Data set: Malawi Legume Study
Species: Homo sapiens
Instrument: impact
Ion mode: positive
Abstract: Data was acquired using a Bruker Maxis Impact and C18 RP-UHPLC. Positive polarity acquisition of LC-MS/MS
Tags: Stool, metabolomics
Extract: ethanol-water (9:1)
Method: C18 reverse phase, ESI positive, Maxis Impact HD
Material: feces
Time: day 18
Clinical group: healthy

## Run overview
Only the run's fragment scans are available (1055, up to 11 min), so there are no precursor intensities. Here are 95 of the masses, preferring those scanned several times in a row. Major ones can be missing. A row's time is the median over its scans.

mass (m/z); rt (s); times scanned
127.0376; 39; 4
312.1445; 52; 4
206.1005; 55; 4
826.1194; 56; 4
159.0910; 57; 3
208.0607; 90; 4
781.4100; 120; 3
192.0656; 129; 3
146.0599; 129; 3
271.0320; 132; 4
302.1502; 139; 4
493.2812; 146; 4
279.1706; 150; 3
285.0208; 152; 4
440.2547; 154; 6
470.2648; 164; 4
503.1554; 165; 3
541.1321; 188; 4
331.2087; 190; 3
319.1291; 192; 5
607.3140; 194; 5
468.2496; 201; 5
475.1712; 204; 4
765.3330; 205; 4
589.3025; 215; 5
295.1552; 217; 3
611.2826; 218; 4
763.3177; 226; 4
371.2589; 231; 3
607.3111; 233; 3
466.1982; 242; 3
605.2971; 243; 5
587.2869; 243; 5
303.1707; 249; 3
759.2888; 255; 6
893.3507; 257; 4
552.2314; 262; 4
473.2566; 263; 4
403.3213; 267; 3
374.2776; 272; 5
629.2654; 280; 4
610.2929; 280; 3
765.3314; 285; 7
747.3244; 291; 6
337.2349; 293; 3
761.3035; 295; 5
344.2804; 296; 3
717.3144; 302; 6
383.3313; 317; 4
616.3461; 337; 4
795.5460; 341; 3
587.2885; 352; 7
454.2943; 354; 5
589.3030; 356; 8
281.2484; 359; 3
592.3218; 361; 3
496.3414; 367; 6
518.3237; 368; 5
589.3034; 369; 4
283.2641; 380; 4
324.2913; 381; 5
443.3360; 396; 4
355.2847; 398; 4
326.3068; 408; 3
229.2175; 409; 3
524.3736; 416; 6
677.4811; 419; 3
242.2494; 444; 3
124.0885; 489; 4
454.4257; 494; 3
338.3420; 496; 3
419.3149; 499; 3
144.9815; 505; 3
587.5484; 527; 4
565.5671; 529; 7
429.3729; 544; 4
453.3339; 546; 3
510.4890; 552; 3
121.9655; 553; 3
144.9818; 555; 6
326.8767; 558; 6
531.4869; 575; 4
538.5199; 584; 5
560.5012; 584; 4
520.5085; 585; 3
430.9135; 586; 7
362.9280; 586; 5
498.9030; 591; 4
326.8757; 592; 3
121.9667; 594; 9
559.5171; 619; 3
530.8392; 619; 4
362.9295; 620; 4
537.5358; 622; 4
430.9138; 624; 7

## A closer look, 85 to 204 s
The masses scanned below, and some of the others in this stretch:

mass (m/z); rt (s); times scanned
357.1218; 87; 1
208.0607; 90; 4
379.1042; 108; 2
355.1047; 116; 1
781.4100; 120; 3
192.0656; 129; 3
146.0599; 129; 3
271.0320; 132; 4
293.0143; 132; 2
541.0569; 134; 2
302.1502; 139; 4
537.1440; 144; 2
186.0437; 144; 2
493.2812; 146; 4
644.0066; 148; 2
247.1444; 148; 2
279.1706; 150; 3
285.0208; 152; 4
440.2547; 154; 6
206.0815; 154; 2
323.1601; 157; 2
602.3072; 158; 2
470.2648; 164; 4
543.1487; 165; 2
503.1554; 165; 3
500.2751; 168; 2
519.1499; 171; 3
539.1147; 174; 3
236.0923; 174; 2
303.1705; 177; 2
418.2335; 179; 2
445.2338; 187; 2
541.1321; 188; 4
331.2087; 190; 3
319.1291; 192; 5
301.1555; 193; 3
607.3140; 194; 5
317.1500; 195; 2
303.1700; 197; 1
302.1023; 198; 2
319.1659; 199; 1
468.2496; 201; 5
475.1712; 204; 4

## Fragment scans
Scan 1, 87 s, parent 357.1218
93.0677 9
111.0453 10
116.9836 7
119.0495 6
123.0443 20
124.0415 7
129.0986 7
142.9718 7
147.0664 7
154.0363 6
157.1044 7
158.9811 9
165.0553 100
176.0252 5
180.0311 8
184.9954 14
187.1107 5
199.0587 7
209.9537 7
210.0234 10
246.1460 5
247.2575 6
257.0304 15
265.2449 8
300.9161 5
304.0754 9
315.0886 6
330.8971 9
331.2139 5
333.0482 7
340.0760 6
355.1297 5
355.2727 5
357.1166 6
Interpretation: Formula candidates: C15H22N2O6P+, score 0.16. By mass alone: 111.0453 C6H7O2+.

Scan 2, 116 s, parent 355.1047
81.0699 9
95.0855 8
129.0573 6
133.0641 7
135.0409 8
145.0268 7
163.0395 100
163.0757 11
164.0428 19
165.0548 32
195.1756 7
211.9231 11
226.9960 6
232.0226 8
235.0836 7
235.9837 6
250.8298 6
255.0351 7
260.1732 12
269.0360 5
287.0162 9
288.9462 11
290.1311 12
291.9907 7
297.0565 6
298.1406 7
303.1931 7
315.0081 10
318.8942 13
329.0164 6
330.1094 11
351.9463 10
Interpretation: Tentative composition C16H19O9+. Confidence 0.83.
Peaks: 165.0548 = C9H9O3+; 163.0757 = C10H11O2+; 163.0395 = C9H7O3+; 133.0641 = C9H9O+; 95.0855 = C7H11+; 81.0699 = C6H9+

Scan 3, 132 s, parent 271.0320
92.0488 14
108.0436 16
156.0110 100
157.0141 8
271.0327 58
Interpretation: C9H10N4O2S2, seen as [M+H]+. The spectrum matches sulfamethizole, c1(C)nnc(NS(=O)(=O)c2ccc(N)cc2)s1 (MSI level 2). Compound class: Benzenoids > Benzene and substituted derivatives.
Peaks: 271.0327 = C9H11N4O2S2+ precursor; 156.0110 = C6H6NO2S+ (piece *S(=O)(=O)c1ccc(N)cc1); 108.0436 = C6H6NO+; 92.0488 = C6H6N+ (piece *c1ccc(N)cc1)

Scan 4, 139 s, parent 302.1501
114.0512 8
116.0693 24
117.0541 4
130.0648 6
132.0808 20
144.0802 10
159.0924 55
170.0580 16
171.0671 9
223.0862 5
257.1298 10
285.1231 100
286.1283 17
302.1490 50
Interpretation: Tentative: trp-pro (C16H19N3O3, [M+H]+), NC(Cc1c[nH]c2ccccc12)C(=O)N1CCCC1C(=O)O, or a close isomer. (Carboxylic acids and derivatives).
Peaks: 285.1231 = C16H17N2O3+; 257.1298 = C15H17N2O2+; 159.0924 = C10H11N2+; 144.0802 = C10H10N+; 132.0808 = C9H10N+

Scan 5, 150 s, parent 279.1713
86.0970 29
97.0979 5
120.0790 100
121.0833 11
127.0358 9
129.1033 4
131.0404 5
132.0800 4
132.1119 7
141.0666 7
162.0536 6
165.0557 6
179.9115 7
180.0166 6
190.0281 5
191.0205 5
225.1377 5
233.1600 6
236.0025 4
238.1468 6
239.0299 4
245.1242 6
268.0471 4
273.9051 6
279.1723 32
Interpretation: Ion C15H23N2O3+, likely [M+H]+ of C15H22N2O3; structure open. Confidence 0.95.
Peaks: 279.1723 = C15H23N2O3+ precursor; 225.1377 = C15H17N2+; 165.0557 = C9H9O3+; 141.0666 = C6H9N2O2+; 132.0800 = C9H10N+; 129.1033 = C6H13N2O+; 86.0970 = C5H12N+

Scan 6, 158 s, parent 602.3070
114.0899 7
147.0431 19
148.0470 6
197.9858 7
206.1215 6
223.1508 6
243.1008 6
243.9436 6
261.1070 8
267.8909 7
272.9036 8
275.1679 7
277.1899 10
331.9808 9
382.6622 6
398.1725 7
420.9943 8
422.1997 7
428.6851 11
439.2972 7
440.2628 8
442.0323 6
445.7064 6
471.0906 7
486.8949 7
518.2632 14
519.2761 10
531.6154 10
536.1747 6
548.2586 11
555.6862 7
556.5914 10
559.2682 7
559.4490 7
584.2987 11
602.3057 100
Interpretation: Ion C30H39F3N7O3+; neutral C30H38F3N7O3, RDBE 14; structure open.
Peaks: 602.3057 = C30H39F3N7O3+ precursor; 584.2987 = C30H37F3N7O2+; 559.2682 = C28H34F3N6O3+; 548.2586 = C26H33F3N7O3+; 518.2632 = C28H35F3N3O3+; 206.1215 = C7H14F2N5+

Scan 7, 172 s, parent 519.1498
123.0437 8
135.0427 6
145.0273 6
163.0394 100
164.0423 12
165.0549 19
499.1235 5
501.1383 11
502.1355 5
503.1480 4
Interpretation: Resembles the [M+H]+ spectrum of Isochlorogenic acid A (O=C(C=Cc1ccc(O)c(O)c1)OC1CC(O)(C(=O)O)CC(OC(=O)C=Cc2ccc(O)c(O)c2)C1O, m/z 517.1341); the precursor differs by +H2. Ion C25H27O12+, neutral C25H26O12. Suggests two more hydrogens (a reduced form). The scaffold is a hypothesis.
Peaks: 501.1383 = C25H25O11+; 165.0549 = C9H9O3+; 163.0394 = C9H7O3+; 145.0273 = C9H5O2+

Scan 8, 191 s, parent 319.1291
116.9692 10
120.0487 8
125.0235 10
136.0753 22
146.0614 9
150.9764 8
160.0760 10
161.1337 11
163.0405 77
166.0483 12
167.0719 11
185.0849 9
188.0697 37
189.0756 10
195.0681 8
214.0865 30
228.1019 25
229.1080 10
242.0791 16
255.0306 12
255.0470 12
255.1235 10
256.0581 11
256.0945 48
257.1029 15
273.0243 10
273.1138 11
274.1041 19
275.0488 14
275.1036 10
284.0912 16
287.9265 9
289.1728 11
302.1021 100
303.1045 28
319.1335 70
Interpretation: Formula candidates: C14H20N2NaO5+, score 0.14. Mass differences fit NH3 to 302.1021, H2O + NH3 to 284.0912. By mass alone: 161.1337 C12H17+.

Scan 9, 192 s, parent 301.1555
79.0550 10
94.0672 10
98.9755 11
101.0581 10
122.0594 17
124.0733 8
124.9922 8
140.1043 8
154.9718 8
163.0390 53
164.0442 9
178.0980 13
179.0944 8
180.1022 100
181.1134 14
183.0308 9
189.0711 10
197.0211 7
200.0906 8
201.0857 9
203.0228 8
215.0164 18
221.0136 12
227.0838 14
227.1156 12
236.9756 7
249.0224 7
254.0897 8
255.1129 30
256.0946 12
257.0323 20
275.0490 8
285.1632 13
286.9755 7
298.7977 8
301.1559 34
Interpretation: Ion C17H21N2O3+, likely [M+H]+ of C17H20N2O3; structure open. Confidence 0.82.
Peaks: 301.1559 = C17H21N2O3+ precursor; 255.1129 = C15H15N2O2+; 189.0711 = C15H9+; 180.1022 = C10H14NO2+; 163.0390 = C9H7O3+; 122.0594 = C7H8NO+; 79.0550 = C6H7+

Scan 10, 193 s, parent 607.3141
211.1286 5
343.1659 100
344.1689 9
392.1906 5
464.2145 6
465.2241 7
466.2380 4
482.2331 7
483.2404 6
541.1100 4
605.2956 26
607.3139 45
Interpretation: Tentative composition C33H43N4O7+. Confidence 0.60.
Peaks: 607.3139 = C33H43N4O7+ precursor; 482.2331 = C31H32NO4+; 466.2380 = C31H32NO3+; 465.2241 = C28H33O6+; 464.2145 = C26H30N3O5+; 343.1659 = C19H23N2O4+; 211.1286 = C7H19N2O5+

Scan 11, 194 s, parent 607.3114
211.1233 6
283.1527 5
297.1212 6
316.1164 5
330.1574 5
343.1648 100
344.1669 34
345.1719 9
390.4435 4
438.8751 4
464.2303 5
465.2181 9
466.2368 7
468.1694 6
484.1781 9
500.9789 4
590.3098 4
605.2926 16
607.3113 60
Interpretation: Tentative composition C33H43N4O7+. A better scan would help confirm this. Confidence 0.82.
Peaks: 607.3113 = C33H43N4O7+ precursor; 465.2181 = C30H29N2O3+; 343.1648 = C19H23N2O4+; 211.1233 = C14H15N2+

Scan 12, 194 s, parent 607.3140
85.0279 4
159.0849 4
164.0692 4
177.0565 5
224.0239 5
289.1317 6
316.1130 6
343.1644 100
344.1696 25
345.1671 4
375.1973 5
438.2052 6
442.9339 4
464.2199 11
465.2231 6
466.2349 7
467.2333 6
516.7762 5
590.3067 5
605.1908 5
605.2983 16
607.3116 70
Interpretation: Tentative composition C33H43N4O7+. Confidence 0.83.
Peaks: 607.3116 = C33H43N4O7+ precursor; 467.2333 = C30H31N2O3+; 438.2052 = C24H28N3O5+; 375.1973 = C25H27O3+; 343.1644 = C19H23N2O4+; 85.0279 = C4H5O2+

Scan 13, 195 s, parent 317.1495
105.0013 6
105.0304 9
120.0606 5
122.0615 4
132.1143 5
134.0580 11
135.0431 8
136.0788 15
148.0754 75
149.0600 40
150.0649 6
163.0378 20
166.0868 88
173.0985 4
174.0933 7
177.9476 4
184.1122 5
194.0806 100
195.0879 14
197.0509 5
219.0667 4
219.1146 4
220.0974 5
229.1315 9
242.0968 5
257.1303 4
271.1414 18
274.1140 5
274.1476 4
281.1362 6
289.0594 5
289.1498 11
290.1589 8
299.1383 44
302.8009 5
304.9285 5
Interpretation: The ion is C17H21N2O4+. Confidence 0.99.
Peaks: 299.1383 = C17H19N2O3+; 257.1303 = C15H17N2O2+; 220.0974 = C12H14NO3+; 219.1146 = C12H15N2O2+; 219.0667 = C12H11O4+; 194.0806 = C10H12NO3+; 184.1122 = C13H14N+; 166.0868 = C9H12NO2+; 163.0378 = C9H7O3+; 149.0600 = C9H9O2+; 148.0754 = C9H10NO+; 135.0431 = C8H7O2+; 105.0304 = C2H5N2O3+

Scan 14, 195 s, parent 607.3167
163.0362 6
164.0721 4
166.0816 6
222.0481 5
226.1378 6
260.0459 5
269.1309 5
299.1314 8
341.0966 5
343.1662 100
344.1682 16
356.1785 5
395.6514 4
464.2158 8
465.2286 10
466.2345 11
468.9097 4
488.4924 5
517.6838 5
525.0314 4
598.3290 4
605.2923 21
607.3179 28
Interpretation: Tentative composition C33H43N4O7+. A better scan would help confirm this. Confidence 0.77.
Peaks: 607.3179 = C33H43N4O7+ precursor; 465.2286 = C28H33O6+; 464.2158 = C26H30N3O5+; 356.1785 = C23H22N3O+; 343.1662 = C19H23N2O4+; 269.1309 = C21H17+; 166.0816 = C4H12N3O4+; 163.0362 = C4H7N2O5+

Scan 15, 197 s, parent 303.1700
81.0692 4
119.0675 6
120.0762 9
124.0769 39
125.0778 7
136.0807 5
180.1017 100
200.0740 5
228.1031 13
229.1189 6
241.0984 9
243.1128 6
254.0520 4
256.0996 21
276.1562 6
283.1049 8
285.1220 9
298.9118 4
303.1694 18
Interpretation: Tentative composition C17H23N2O3+. Confidence 0.59.
Peaks: 303.1694 = C17H23N2O3+ precursor; 243.1128 = C14H15N2O2+; 241.0984 = C14H13N2O2+; 228.1031 = C14H14NO2+; 180.1017 = C10H14NO2+; 124.0769 = C7H10NO+; 81.0692 = C6H9+

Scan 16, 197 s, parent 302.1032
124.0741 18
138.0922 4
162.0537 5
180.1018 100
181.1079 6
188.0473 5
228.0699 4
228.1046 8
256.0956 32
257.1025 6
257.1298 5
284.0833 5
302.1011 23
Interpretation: Tentative composition C16H16NO5+. A better scan would help confirm this.

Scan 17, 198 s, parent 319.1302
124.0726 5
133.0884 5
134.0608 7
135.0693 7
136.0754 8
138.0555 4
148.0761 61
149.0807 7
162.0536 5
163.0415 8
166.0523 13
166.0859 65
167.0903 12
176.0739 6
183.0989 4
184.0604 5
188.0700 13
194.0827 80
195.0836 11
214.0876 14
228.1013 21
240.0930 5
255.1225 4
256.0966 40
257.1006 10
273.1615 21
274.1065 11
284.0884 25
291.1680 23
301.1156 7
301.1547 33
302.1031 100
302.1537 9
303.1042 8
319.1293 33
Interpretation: Tentative composition C16H19N2O5+. Confidence 0.59.
Peaks: 319.1293 = C16H19N2O5+ precursor; 302.1031 = C16H16NO5+; 274.1065 = C15H16NO4+; 256.0966 = C15H14NO3+; 228.1013 = C14H14NO2+; 214.0876 = C13H12NO2+; 194.0827 = C10H12NO3+; 188.0700 = C11H10NO2+; 184.0604 = C8H10NO4+; 166.0859 = C9H12NO2+; 148.0761 = C9H10NO+; 138.0555 = C7H8NO2+; 136.0754 = C8H10NO+; 134.0608 = C8H8NO+

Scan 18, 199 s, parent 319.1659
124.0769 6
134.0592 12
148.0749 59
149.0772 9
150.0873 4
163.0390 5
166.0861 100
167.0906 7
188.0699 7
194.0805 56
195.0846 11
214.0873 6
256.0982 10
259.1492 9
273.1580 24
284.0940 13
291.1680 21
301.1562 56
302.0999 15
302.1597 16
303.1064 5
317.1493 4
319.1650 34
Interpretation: Ion C17H23N2O4+, likely [M+H]+ of C17H22N2O4; structure open. Confidence 0.92.
Peaks: 319.1650 = C17H23N2O4+ precursor; 301.1562 = C17H21N2O3+; 273.1580 = C16H21N2O2+; 256.0982 = C15H14NO3+; 214.0873 = C13H12NO2+; 194.0805 = C10H12NO3+; 188.0699 = C11H10NO2+; 166.0861 = C9H12NO2+; 163.0390 = C9H7O3+; 148.0749 = C9H10NO+; 134.0592 = C8H8NO+; 124.0769 = C7H10NO+

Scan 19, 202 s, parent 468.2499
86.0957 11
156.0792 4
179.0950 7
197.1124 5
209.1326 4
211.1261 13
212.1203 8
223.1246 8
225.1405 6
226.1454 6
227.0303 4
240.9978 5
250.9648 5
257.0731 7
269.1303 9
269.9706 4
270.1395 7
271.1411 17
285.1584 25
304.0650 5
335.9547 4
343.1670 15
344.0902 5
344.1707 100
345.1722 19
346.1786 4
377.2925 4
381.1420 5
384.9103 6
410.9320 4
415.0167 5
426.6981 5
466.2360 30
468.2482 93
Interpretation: Formula candidates: C26H34N3O5+, score 0.27. By mass alone: 86.0957 C5H12N+.

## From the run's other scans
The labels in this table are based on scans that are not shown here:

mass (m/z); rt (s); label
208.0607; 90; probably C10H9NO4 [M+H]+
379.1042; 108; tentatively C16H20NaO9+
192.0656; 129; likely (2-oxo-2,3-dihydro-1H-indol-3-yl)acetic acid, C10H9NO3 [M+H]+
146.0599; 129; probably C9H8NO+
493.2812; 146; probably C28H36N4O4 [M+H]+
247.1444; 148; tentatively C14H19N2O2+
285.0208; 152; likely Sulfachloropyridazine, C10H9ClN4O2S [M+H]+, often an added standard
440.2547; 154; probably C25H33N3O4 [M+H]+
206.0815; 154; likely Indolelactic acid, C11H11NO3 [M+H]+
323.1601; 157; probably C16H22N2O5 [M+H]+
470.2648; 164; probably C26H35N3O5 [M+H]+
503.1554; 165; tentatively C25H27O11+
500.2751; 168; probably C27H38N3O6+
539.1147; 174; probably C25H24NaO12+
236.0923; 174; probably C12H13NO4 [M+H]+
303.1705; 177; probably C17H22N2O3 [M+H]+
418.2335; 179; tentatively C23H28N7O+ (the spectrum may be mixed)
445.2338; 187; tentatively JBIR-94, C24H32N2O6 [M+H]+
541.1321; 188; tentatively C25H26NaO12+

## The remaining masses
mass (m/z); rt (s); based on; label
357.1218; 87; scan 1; no label
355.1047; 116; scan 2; tentatively C16H19O9+
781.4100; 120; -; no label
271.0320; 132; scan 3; putatively sulfamethizole, C9H10N4O2S2 [M+H]+, often an added standard
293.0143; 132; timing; probably [M+Na]+ of the molecule that gives 271.0320 (putatively sulfamethizole), often an added standard
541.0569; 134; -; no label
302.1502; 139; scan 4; tentatively trp-pro or an isomer, C16H19N3O3 [M+H]+
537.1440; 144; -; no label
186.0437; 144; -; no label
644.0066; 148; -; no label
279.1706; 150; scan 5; probably C15H22N2O3 [M+H]+
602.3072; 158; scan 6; C30H39F3N7O3+
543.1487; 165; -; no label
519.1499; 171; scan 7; probably C25H26O12 [M+H]+
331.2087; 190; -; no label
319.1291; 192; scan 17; tentatively C16H19N2O5+
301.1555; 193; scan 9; probably C17H20N2O3 [M+H]+
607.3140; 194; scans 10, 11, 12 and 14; tentatively C33H43N4O7+
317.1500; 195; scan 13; C17H21N2O4+
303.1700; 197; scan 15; tentatively C17H23N2O3+
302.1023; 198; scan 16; tentatively C16H16NO5+
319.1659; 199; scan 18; probably C17H22N2O4 [M+H]+
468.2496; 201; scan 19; no label
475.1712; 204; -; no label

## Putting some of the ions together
- At 132 s, 2 masses probably come from one molecule, putatively sulfamethizole (C9H10N4O2S2), often an added standard: 271.0320 [M+H]+ and 293.0143 [M+Na]+.